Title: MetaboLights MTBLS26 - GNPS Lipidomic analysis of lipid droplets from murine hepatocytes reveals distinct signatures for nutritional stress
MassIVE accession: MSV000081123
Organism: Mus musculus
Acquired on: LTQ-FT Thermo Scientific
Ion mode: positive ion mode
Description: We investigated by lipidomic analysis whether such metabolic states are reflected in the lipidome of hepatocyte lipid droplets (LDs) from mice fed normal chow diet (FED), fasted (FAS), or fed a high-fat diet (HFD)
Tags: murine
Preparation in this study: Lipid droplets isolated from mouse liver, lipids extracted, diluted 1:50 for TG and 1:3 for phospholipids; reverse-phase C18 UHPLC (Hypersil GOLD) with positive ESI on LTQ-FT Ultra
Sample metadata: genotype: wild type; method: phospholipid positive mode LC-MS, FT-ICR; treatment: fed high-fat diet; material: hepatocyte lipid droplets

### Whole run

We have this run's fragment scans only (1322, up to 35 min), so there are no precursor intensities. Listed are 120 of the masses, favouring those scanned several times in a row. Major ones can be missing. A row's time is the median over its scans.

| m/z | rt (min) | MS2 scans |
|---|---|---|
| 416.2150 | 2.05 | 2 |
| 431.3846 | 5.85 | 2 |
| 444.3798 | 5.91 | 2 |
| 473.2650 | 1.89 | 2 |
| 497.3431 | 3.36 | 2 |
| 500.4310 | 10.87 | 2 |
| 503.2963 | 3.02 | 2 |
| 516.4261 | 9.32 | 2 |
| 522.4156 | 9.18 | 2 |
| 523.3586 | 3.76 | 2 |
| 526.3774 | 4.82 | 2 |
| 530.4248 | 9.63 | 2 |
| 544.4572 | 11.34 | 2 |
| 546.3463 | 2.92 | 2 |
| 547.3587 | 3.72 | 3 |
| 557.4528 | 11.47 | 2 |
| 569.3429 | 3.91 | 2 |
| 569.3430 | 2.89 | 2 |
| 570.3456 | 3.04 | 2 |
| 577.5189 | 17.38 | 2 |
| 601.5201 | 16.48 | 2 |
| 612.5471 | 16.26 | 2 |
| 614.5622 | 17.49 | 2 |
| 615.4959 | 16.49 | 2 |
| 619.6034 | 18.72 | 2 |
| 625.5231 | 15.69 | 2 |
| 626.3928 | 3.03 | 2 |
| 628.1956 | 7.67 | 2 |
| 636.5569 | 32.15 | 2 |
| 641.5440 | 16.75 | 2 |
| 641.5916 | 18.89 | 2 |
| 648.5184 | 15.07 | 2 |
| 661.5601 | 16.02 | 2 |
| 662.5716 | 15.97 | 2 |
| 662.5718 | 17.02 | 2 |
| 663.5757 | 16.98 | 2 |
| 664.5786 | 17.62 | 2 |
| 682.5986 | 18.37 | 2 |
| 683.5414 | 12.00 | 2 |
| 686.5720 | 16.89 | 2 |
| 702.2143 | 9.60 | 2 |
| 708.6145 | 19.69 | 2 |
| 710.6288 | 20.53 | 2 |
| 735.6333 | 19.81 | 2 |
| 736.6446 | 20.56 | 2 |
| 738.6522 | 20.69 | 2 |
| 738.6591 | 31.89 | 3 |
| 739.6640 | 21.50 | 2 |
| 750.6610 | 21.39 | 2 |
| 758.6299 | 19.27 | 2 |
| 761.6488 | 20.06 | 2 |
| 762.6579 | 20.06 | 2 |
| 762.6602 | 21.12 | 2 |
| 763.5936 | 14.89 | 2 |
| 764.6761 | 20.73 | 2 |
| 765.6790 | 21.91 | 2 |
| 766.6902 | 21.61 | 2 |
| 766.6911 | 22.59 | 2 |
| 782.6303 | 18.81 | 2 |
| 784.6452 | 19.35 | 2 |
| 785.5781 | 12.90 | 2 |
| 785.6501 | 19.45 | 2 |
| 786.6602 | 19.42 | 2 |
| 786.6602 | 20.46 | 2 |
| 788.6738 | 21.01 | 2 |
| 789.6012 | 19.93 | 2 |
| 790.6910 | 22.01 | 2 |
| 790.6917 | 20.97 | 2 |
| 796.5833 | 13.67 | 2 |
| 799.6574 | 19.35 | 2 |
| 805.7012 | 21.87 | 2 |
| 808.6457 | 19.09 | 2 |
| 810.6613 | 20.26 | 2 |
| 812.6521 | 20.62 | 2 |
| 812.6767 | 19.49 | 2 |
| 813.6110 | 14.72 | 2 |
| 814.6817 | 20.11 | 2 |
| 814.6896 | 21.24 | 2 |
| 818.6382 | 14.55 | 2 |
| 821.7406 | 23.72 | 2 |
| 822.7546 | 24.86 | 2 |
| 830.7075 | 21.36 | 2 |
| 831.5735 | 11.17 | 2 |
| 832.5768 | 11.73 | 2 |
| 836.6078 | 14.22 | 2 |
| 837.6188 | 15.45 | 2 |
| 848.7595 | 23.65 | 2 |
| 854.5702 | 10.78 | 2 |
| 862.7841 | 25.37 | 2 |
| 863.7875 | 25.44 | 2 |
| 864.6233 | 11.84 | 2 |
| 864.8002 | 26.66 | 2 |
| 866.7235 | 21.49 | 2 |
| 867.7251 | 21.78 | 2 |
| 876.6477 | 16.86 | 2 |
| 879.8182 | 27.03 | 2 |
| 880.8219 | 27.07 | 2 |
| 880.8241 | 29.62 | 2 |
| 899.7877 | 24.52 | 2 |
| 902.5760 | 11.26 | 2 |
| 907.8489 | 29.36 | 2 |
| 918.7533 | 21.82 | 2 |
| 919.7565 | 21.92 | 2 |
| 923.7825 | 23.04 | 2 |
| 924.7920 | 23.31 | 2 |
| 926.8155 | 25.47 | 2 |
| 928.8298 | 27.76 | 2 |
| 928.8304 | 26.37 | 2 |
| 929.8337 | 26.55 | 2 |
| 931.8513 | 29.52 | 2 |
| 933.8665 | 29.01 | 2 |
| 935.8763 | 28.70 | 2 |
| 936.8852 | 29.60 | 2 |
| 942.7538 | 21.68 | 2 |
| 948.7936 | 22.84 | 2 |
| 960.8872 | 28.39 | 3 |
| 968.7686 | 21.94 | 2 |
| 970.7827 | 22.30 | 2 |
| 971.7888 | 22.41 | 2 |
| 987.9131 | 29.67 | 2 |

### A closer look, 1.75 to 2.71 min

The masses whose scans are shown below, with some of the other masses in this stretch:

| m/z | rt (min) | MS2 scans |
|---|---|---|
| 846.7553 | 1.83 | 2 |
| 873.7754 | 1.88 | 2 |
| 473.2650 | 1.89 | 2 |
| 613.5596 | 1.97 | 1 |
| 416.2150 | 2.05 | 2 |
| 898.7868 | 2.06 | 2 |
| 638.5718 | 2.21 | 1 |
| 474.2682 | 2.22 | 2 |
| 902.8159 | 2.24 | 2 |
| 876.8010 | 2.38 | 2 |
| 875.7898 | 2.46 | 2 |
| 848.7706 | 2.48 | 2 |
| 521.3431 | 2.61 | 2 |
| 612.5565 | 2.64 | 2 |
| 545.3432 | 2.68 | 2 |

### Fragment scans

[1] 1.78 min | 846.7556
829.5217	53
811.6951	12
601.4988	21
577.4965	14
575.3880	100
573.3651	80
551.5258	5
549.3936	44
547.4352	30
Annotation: Best ion formula, uncertain: C53H100NO6+. A better scan would help confirm this. Some main peaks are unassigned, so the spectrum may be mixed.

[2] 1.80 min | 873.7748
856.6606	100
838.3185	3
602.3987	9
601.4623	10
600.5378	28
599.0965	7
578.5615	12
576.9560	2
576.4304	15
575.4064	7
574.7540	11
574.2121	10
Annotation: Best ion formula, uncertain: C55H102NO6+. The selected precursor is its M+1 isotope peak.

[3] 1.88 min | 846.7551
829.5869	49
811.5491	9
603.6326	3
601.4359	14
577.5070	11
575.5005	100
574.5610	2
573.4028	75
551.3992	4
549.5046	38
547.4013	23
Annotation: Likely formula C53H96O6 ([M+NH4]+, ion C53H100NO6+). Some main peaks are unassigned, so the spectrum may be mixed.

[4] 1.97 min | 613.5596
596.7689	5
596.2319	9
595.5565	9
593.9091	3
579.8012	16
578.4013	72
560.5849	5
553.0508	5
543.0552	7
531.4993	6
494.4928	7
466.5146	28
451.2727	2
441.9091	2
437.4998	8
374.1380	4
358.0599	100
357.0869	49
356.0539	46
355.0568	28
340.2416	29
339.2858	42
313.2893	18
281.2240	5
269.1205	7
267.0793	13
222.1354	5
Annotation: Best ion formula, uncertain: C37H74NO5+. The selected precursor is its M+1 isotope peak.

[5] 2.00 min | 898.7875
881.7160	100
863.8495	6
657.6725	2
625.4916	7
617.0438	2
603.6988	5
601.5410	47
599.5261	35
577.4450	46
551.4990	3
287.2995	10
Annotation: Best ion formula, uncertain: C57H104NO6+. (p = 0.74).
Annotated peaks:
- m/z 577.4450 C35H61O6+
- m/z 599.5261 C36H71O6+
- m/z 601.5410 C36H73O6+

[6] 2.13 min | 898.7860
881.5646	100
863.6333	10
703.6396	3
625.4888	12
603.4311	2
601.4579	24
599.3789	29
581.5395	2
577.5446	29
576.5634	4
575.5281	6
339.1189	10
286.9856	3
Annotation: Best ion formula, uncertain: C57H104NO6+. A better scan would help confirm this. Some main peaks are unassigned, so the spectrum may be mixed.

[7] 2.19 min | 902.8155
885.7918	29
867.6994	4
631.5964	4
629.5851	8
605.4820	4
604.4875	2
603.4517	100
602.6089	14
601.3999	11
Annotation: Best ion formula, uncertain: C57H108NO6+. Some main peaks are unassigned, so the spectrum may be mixed.

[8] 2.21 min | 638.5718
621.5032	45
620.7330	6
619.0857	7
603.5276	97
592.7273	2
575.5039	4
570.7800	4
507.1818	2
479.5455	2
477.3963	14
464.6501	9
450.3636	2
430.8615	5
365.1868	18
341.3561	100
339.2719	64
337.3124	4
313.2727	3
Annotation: Best ion formula, uncertain: C39H76NO5+. Some main peaks are unassigned, so the spectrum may be mixed.

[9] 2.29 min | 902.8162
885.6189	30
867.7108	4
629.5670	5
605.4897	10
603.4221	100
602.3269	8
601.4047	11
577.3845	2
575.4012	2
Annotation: Best ion formula, uncertain: C57H108NO6+. Some main peaks are unassigned, so the spectrum may be mixed.

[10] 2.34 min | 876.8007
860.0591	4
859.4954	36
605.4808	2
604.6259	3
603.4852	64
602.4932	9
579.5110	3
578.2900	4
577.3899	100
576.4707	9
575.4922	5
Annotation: Best ion formula, uncertain: C55H106NO6+. A better scan would help confirm this. Some main peaks are unassigned, so the spectrum may be mixed.

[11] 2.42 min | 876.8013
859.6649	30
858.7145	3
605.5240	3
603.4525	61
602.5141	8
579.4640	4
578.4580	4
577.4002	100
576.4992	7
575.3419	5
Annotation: Best ion formula, uncertain: C55H106NO6+. A better scan would help confirm this. Some main peaks are unassigned, so the spectrum may be mixed.

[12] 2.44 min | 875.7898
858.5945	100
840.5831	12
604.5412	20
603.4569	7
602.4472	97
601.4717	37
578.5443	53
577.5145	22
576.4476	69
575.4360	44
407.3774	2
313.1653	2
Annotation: Best ion formula, uncertain: C55H104NO6+. The selected precursor is its M+1 isotope peak.

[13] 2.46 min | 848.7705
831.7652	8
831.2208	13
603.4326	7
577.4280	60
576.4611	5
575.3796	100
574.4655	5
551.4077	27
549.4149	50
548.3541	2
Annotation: Best ion formula, uncertain: C53H102NO6+. A better scan would help confirm this. Some main peaks are unassigned, so the spectrum may be mixed.

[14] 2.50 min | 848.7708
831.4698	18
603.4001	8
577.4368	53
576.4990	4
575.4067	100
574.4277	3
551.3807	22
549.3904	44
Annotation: Best ion formula, uncertain: C53H102NO6+. A better scan would help confirm this. Some main peaks are unassigned, so the spectrum may be mixed.

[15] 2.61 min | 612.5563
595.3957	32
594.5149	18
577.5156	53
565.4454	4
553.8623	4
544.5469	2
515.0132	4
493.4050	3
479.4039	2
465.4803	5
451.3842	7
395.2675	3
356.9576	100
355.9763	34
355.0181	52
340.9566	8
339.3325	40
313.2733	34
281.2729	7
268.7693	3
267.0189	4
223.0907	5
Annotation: Best ion formula, uncertain: C37H74NO5+. Some main peaks are unassigned, so the spectrum may be mixed.

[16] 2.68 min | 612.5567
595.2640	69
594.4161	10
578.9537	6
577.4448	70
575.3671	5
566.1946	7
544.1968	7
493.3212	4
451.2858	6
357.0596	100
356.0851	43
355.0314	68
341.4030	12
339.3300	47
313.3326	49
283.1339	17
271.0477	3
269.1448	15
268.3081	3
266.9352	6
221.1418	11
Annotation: Best ion formula, uncertain: C37H74NO5+. A better scan would help confirm this. Some main peaks are unassigned, so the spectrum may be mixed.

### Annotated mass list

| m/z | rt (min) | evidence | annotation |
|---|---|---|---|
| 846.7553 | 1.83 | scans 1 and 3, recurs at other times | probably C53H96O6 [M+NH4]+ (the spectrum may be mixed) (perhaps background, or a peak's tail) |
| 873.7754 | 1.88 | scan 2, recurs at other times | perhaps an isotope peak of C55H102NO6+ (perhaps background, or a peak's tail) |
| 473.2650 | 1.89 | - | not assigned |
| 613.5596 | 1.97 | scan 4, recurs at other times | perhaps an isotope peak of C37H74NO5+ (perhaps background, or a peak's tail) |
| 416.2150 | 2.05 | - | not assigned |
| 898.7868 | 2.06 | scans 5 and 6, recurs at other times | tentatively C57H104NO6+ (perhaps background, or a peak's tail) |
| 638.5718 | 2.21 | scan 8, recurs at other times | tentatively C39H76NO5+ (the spectrum may be mixed) (perhaps background, or a peak's tail) |
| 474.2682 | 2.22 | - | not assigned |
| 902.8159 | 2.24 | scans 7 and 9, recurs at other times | tentatively C57H108NO6+ (the spectrum may be mixed) (perhaps background, or a peak's tail) |
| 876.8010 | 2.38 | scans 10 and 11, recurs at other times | tentatively C55H106NO6+ (the spectrum may be mixed) (perhaps background, or a peak's tail) |
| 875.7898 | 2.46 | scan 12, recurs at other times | perhaps an isotope peak of C55H104NO6+ (perhaps background, or a peak's tail) |
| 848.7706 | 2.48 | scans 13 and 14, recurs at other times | tentatively C53H102NO6+ (the spectrum may be mixed) (perhaps background, or a peak's tail) |
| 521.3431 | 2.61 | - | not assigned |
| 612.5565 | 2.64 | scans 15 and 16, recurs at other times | tentatively C37H74NO5+ (the spectrum may be mixed) (perhaps background, or a peak's tail) |
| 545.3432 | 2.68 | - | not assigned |